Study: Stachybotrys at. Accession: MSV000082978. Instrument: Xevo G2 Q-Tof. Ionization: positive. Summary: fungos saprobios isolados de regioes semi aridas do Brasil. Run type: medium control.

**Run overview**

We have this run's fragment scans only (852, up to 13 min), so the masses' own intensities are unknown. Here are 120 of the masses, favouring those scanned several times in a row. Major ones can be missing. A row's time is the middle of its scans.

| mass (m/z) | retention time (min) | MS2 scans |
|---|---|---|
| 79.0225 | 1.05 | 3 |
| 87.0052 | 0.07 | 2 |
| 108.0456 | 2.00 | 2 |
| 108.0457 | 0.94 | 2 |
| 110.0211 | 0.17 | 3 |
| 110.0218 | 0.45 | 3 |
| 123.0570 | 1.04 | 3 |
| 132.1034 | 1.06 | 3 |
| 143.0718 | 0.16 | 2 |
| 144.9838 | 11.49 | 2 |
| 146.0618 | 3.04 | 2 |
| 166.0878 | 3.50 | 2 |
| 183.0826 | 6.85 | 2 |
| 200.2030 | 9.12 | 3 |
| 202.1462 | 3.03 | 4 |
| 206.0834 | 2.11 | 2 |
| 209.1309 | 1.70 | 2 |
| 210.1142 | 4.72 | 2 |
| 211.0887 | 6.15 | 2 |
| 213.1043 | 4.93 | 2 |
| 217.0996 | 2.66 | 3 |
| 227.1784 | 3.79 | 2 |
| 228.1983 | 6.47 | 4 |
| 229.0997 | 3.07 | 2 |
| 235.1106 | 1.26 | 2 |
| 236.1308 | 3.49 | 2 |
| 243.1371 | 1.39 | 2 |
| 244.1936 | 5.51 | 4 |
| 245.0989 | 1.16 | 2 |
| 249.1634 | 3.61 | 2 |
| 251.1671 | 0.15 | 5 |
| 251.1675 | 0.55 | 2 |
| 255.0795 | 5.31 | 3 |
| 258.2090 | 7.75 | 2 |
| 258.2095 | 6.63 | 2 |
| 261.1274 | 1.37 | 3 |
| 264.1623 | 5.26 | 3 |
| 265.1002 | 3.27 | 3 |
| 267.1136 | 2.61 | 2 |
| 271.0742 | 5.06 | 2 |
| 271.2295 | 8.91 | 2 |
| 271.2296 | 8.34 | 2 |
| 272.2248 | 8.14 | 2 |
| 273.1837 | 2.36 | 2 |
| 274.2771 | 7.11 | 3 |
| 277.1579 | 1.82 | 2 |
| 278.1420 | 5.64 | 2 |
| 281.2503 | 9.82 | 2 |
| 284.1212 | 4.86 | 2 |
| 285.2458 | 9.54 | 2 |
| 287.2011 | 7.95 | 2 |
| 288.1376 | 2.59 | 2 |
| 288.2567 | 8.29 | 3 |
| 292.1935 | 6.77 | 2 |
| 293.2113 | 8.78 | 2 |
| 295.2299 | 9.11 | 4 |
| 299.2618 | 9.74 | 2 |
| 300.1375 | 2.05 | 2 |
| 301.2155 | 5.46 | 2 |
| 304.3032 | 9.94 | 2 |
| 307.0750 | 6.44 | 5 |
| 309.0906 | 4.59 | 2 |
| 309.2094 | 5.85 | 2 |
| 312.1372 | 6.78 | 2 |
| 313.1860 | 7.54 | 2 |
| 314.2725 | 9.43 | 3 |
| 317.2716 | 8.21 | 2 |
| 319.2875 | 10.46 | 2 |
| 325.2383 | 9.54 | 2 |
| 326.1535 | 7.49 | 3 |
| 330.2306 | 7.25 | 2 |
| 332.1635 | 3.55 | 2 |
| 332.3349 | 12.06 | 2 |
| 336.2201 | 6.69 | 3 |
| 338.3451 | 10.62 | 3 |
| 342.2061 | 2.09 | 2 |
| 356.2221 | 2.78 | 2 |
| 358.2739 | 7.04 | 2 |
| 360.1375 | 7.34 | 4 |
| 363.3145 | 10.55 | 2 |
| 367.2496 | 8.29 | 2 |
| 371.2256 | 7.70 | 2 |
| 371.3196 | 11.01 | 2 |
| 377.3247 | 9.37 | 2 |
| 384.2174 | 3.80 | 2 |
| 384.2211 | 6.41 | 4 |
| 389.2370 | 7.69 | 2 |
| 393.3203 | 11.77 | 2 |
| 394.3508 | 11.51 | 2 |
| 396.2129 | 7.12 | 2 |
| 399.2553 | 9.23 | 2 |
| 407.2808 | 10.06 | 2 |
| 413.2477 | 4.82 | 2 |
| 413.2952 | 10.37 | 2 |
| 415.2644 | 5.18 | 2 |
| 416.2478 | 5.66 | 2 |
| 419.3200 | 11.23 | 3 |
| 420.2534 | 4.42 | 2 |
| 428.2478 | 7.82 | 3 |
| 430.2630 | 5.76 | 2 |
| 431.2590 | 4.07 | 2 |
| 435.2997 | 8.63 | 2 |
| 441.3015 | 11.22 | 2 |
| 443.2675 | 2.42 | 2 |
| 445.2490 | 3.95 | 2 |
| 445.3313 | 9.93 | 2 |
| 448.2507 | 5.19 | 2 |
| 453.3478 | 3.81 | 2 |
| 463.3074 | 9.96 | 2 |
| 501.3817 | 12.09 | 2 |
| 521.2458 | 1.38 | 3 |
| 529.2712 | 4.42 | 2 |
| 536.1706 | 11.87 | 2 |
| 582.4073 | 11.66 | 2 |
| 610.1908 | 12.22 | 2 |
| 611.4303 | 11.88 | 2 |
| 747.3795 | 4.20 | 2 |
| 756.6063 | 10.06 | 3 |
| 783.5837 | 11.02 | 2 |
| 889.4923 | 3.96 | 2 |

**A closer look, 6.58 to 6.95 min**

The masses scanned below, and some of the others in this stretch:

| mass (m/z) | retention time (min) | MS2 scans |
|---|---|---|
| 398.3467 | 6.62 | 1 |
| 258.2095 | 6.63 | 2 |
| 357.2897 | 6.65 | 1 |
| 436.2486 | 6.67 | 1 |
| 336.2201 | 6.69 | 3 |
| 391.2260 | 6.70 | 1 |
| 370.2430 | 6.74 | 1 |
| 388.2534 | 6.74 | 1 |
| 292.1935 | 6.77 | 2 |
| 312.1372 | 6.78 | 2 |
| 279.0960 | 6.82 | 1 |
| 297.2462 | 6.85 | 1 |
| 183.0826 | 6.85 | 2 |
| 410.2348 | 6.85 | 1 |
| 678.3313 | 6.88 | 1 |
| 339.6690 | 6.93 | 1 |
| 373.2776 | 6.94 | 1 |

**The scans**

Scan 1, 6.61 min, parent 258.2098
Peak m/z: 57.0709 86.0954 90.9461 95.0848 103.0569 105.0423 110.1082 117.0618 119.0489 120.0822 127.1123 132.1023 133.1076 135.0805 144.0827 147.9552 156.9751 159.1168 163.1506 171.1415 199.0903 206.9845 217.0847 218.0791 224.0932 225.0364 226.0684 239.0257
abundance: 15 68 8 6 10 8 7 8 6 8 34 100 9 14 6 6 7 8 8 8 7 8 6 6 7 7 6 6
Ion C14H28NO3+, likely [M+H]+ of C14H27NO3; structure open. Class: Carboxylic acids and derivatives.
Chance of each structure for C14H27NO3 [M+H]+:
  Leu-C8:0, CCCCCCCC(=O)NC(CC(C)C)C(=O)O (0.19)
  not listed (0.81)
Assigned peaks:
  m/z 159.1168 C12H15+
  m/z 135.0805 C9H11O+
  m/z 132.1023 C6H14NO2+
  m/z 127.1123 C8H15O+
  m/z 119.0489 C8H7O+
  m/z 95.0848 C7H11+
  m/z 86.0954 C5H12N+

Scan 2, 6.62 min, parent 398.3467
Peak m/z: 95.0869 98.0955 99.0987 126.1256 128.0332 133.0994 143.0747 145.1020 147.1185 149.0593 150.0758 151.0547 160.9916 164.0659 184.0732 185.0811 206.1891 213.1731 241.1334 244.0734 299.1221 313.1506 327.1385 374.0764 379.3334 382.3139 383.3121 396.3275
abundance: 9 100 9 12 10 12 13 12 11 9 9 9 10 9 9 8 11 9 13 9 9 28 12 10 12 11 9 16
By mass alone: 145.1020 C11H13+, 98.0955 C6H12N+. Ranked ion formulas (unconfirmed): C27H44NO+ 0.41. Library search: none.

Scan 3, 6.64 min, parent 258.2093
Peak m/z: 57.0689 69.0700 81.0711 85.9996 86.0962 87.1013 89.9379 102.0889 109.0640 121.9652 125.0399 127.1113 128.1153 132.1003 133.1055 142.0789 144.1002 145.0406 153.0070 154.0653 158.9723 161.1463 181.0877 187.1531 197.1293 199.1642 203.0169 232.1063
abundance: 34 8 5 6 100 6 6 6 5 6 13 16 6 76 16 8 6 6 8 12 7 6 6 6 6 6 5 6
[M+H]+ of C14H27NO3; a weak lead is Leu-C8:0, CCCCCCCC(=O)NC(CC(C)C)C(=O)O or something close to it. Class: Carboxylic acids and derivatives.
Chance of each structure for C14H27NO3 [M+H]+:
  Leu-C8:0, CCCCCCCC(=O)NC(CC(C)C)C(=O)O (0.32)
  2-(3,5-dimethylhexanoylamino)hexanoic acid, CCCCC(NC(=O)CC(C)CC(C)C)C(=O)O (0.03)
  3-methyl-2-(octanoylamino)pentanoic acid, CCCCCCCC(=O)NC(C(=O)O)C(C)CC (in silico) (0.03)
  not listed (0.62)
Assigned peaks:
  m/z 127.1113 C8H15O+
  m/z 109.0640 C7H9O+
  m/z 86.0962 C5H12N+
  m/z 69.0700 C5H9+
  m/z 57.0689 C4H9+

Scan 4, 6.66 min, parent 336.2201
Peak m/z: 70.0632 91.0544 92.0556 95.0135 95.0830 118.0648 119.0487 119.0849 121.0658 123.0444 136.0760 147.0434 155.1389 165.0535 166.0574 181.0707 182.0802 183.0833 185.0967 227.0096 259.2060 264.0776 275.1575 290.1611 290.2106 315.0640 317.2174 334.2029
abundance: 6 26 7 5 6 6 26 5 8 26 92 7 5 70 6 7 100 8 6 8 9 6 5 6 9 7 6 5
Level 3: C19H29NO4 | [M+H]+ | C10:0 N-Acyl Tyrosine or isomer | CCCCCCCCCC(=O)NC(Cc1ccc(O)cc1)C(=O)O. Class: Organic acids and derivatives > Carboxylic acids and derivatives.
Assigned peaks:
  m/z 290.2106 C18H28NO2+ (CH2O2 lost)
  m/z 182.0802 C9H12NO3+
  m/z 165.0535 C9H9O3+
  m/z 147.0434 C9H7O2+
  m/z 136.0760 C8H10NO+
  m/z 123.0444 C7H7O2+
  m/z 119.0487 C8H7O+
  m/z 91.0544 C7H7+

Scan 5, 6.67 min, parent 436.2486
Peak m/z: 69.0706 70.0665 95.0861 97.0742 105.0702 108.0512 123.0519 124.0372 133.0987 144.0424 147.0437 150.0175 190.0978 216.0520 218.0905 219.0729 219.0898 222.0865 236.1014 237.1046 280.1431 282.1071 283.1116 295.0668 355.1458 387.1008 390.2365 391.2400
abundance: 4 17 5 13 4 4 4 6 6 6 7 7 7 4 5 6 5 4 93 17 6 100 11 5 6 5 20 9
Best ion formula, uncertain: C25H35NNaO4+. Another ion of the same compound would help confirm this.

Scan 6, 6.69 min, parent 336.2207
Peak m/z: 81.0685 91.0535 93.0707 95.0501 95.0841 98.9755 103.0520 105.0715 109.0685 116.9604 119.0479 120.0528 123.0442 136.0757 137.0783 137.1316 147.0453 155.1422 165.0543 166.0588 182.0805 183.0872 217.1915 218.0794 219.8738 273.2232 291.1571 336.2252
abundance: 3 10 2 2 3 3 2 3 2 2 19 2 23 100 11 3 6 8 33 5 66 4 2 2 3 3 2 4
Likely C10:0 N-Acyl Tyrosine, CCCCCCCCCC(=O)NC(Cc1ccc(O)cc1)C(=O)O (C19H29NO4, [M+H]+). Class: Carboxylic acids and derivatives.
Chance of each structure for C19H29NO4 [M+H]+:
  C10:0 N-Acyl Tyrosine, CCCCCCCCCC(=O)NC(Cc1ccc(O)cc1)C(=O)O (0.75)
  not listed (0.25)
Assigned peaks:
  m/z 182.0805 C9H12NO3+
  m/z 165.0543 C9H9O3+
  m/z 155.1422 C10H19O+
  m/z 136.0757 C8H10NO+ tyrosine immonium
  m/z 123.0442 C7H7O2+
  m/z 119.0479 C8H7O+
  m/z 91.0535 C7H7+ benzyl/tropylium

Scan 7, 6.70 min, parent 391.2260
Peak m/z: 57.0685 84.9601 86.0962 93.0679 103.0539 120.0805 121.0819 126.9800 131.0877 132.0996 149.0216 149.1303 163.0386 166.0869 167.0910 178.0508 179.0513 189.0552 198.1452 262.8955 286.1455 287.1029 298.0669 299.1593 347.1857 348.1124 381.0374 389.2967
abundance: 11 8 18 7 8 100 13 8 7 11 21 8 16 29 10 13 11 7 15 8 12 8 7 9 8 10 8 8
Best ion formula, uncertain: C21H31N2O5+. Class: Carboxylic acids and derivatives.
Assigned peaks:
  m/z 347.1857 C20H27O5+ (CH4N2 lost)
  m/z 299.1593 C14H23N2O5+ (C7H8 lost)
  m/z 286.1455 C20H18N2+•
  m/z 189.0552 C11H9O3+
  m/z 166.0869 C9H12NO2+
  m/z 163.0386 C9H7O3+
  m/z 120.0805 C8H10N+
  m/z 103.0539 C8H7+
  m/z 86.0962 C5H12N+

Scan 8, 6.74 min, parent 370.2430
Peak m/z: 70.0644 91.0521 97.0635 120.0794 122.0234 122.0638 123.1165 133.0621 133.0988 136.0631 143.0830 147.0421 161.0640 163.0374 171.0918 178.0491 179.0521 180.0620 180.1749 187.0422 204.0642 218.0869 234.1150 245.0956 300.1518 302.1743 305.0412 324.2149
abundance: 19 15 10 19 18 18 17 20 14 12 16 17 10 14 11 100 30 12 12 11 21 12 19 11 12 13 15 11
Ion formula C23H32NO3+; adduct and structure open. This scan alone may not settle the call.

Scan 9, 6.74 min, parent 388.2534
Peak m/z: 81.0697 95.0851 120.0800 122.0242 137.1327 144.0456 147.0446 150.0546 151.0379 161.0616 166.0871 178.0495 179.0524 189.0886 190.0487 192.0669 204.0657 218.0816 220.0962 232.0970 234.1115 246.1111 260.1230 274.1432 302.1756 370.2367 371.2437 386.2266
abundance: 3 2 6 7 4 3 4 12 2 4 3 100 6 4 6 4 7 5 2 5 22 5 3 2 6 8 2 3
Ion C23H34NO4+, likely [M+H]+ of C23H33NO4; structure open. Class: Prenol lipids.
Assigned peaks:
  m/z 370.2367 C23H32NO3+ (H2O lost)
  m/z 302.1756 C18H24NO3+ (C5H10O lost)
  m/z 246.1111 C14H16NO3+
  m/z 234.1115 C13H16NO3+
  m/z 232.0970 C13H14NO3+
  m/z 218.0816 C12H12NO3+
  m/z 204.0657 C11H10NO3+
  m/z 190.0487 C10H8NO3+
  m/z 178.0495 C9H8NO3+
  m/z 150.0546 C8H8NO2+
  m/z 137.1327 C10H17+
  m/z 122.0242 C6H4NO2+
  m/z 120.0800 C8H10N+

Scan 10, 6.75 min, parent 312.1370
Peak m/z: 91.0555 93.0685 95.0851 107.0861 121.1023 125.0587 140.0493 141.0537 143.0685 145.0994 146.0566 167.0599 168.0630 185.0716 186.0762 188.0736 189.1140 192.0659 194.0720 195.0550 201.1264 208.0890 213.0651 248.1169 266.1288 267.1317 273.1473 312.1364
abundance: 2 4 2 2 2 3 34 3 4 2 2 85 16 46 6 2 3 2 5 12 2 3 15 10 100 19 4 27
Tentatively CC(C)C(NC(=O)c1cc2c(cn1)[nH]c1ccccc12)C(=O)O (C17H17N3O3, [M+H]+).
Chance of each structure for C17H17N3O3 [M+H]+:
  CC(C)C(NC(=O)c1cc2c(cn1)[nH]c1ccccc12)C(=O)O (0.56)
  CC(C)C(NC(=O)c1nccc2c1[nH]c1ccccc12)C(=O)O (in silico) (0.05)
  not listed (0.39)
Assigned peaks:
  m/z 312.1364 C17H18N3O3+ precursor
  m/z 266.1288 C16H16N3O+ (CH2O2 lost)
  m/z 248.1169 C16H14N3+ (CH2O2 + H2O lost)
  m/z 213.0651 C12H9N2O2+ (C5H9NO lost)
  m/z 195.0550 C12H7N2O+
  m/z 185.0716 C11H9N2O+
  m/z 167.0599 C11H7N2+
  m/z 140.0493 C10H6N+

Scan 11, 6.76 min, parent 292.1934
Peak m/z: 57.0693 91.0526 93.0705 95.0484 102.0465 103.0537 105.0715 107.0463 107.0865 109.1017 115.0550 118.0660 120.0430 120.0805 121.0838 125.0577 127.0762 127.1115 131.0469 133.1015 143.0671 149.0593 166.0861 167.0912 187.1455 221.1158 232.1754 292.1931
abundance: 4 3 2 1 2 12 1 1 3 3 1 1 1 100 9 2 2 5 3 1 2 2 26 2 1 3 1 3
Phe-C8:0, C17H25NO3, [M+H]+, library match (level 2). SMILES CCCCCCCC(=O)NC(Cc1ccccc1)C(=O)O.
Assigned peaks:
  m/z 292.1931 C17H26NO3+ precursor
  m/z 166.0861 C9H12NO2+
  m/z 149.0593 C9H9O2+
  m/z 120.0805 C8H10N+ phenylalanine immonium
  m/z 103.0537 C8H7+
  m/z 93.0705 C7H9+

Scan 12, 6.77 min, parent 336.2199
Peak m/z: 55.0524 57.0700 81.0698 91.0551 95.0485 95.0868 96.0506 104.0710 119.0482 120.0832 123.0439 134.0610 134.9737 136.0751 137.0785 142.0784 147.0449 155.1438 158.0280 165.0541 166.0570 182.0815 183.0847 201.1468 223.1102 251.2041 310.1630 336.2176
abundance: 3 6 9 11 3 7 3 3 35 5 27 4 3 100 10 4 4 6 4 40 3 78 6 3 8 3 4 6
C19H29NO4, [M+H]+: C10:0 N-Acyl Tyrosine or an isomer (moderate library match). CCCCCCCCCC(=O)NC(Cc1ccc(O)cc1)C(=O)O.
Assigned peaks:
  m/z 336.2176 C19H30NO4+ precursor
  m/z 182.0815 C9H12NO3+
  m/z 165.0541 C9H9O3+
  m/z 155.1438 C10H19O+
  m/z 136.0751 C8H10NO+
  m/z 123.0439 C7H7O2+
  m/z 119.0482 C8H7O+
  m/z 95.0485 C6H7O+
  m/z 91.0551 C7H7+
  m/z 81.0698 C6H9+
  m/z 57.0700 C4H9+

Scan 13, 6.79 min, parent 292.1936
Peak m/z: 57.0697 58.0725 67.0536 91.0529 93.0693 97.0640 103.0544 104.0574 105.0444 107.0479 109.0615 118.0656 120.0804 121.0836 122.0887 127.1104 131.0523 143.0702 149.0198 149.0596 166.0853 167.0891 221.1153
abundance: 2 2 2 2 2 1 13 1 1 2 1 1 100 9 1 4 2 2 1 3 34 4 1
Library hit: Phe-C8:0; C17H25NO3; [M+H]+; CCCCCCCC(=O)NC(Cc1ccccc1)C(=O)O.
Assigned peaks:
  m/z 166.0853 C9H12NO2+
  m/z 149.0596 C9H9O2+
  m/z 120.0804 C8H10N+ phenylalanine immonium
  m/z 107.0479 C7H7O+
  m/z 103.0544 C8H7+
  m/z 93.0693 C7H9+

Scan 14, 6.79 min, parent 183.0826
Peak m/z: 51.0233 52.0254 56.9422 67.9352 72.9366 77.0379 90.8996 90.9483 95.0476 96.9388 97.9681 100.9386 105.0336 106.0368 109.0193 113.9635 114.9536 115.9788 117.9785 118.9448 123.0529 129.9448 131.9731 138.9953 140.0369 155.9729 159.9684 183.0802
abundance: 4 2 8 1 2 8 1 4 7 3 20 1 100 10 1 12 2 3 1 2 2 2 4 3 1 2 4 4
Best structure, with high confidence: Benzophenone, O=C(c1ccccc1)c1ccccc1 (C13H10O, [M+H]+).
Chance of each structure for C13H10O [M+H]+:
  Benzophenone, O=C(c1ccccc1)c1ccccc1 (0.91)
  not listed (0.09)
Assigned peaks:
  m/z 183.0802 C13H11O+ precursor
  m/z 105.0336 C7H5O+ benzoyl
  m/z 77.0379 C6H5+ phenyl

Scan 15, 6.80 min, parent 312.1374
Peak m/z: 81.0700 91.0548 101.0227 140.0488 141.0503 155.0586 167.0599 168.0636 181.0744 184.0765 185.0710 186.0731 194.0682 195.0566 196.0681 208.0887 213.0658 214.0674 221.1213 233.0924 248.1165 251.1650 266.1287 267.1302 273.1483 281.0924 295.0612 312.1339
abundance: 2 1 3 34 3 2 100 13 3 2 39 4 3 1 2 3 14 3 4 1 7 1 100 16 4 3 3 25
Tentatively CC(C)C(NC(=O)c1cc2c(cn1)[nH]c1ccccc12)C(=O)O (C17H17N3O3, [M+H]+).
Chance of each structure for C17H17N3O3 [M+H]+:
  CC(C)C(NC(=O)c1cc2c(cn1)[nH]c1ccccc12)C(=O)O (0.56)
  CC(C)C(NC(=O)c1nccc2c1[nH]c1ccccc12)C(=O)O (in silico) (0.05)
  not listed (0.39)
Assigned peaks:
  m/z 312.1339 C17H18N3O3+ precursor
  m/z 266.1287 C16H16N3O+ (CH2O2 lost)
  m/z 248.1165 C16H14N3+ (CH2O2 + H2O lost)
  m/z 213.0658 C12H9N2O2+ (C5H9NO lost)
  m/z 185.0710 C11H9N2O+
  m/z 167.0599 C11H7N2+
  m/z 140.0488 C10H6N+

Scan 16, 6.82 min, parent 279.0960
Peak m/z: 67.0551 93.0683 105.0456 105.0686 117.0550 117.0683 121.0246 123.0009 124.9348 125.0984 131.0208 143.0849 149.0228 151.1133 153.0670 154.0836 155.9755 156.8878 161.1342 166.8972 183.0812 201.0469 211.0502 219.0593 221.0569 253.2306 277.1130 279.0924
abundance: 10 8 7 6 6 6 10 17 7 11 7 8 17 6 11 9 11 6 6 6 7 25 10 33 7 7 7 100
Best ion formula, uncertain: C8H15N4O7+.

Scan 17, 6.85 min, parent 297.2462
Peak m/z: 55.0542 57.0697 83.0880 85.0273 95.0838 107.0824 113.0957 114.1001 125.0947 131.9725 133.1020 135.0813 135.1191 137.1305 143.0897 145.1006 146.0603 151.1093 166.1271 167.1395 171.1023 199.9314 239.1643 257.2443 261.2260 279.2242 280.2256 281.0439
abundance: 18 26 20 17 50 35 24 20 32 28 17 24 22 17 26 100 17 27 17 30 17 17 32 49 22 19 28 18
Best ion formula, uncertain: C18H33O3+. Some main peaks are unassigned, so the spectrum may be mixed.

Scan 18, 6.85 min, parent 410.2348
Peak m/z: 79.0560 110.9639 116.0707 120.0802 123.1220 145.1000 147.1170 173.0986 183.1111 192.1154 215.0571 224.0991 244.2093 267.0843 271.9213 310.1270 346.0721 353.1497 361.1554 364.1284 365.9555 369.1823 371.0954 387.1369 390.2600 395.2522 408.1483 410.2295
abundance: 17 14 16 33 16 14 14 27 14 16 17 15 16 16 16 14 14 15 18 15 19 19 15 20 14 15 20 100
Best ion formula, uncertain: C23H33NNaO4+. Another ion of the same compound would help confirm this. Some main peaks are unassigned, so the spectrum may be mixed.

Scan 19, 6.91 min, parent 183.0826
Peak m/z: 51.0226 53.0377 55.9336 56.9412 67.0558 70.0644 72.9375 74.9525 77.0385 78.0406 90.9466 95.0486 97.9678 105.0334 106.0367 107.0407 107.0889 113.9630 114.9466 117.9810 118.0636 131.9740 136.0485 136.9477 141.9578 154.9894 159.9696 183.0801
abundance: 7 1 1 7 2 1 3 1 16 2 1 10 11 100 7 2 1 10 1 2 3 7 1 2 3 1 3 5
Best structure, with high confidence: Benzophenone, O=C(c1ccccc1)c1ccccc1 (C13H10O, [M+H]+). Class: Benzene and substituted derivatives.
Chance of each structure for C13H10O [M+H]+:
  Benzophenone, O=C(c1ccccc1)c1ccccc1 (0.94)
  not listed (0.06)
Assigned peaks:
  m/z 183.0801 C13H11O+ precursor
  m/z 105.0334 C7H5O+ benzoyl
  m/z 95.0486 C6H7O+ (C7H4 lost)
  m/z 77.0385 C6H5+ phenyl
  m/z 51.0226 C4H3+

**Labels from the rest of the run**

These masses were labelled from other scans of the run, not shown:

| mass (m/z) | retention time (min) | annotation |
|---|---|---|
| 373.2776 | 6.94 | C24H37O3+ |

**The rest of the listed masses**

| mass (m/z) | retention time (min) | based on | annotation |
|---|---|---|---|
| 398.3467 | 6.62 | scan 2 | unassigned |
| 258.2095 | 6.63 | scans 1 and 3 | tentatively Leu-C8:0 or an isomer, C14H27NO3 [M+H]+ |
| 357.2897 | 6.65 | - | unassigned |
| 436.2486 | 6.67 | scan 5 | tentatively C25H35NNaO4+ |
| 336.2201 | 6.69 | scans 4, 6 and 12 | likely C10:0 N-Acyl Tyrosine, C19H29NO4 [M+H]+ |
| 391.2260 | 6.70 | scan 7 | tentatively C21H31N2O5+ |
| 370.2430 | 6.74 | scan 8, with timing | probably [M+H-H2O]+ of the molecule that gives 388.2534 (C23H33NO4) |
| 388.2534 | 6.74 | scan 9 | probably C23H33NO4 [M+H]+ |
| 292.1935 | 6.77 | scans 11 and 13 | putatively Phe-C8:0, C17H25NO3 [M+H]+ |
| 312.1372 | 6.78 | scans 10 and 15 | tentatively CC(C)C(NC(=O)c1cc2c(cn1)[nH]c1ccccc12)C(=O)O, C17H17N3O3 [M+H]+ |
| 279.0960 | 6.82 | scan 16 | tentatively C8H15N4O7+ |
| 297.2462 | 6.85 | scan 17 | tentatively C18H33O3+ (the spectrum may be mixed) |
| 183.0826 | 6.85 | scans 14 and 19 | Benzophenone, C13H10O [M+H]+, usually a lab contaminant |
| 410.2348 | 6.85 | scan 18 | tentatively C23H33NNaO4+ (the spectrum may be mixed) |
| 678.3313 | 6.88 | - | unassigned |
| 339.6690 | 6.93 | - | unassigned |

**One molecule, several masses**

- At 6.74 min, 2 masses probably come from one molecule, C23H33NO4: 388.2534 [M+H]+ and 370.2430 [M+H-H2O]+.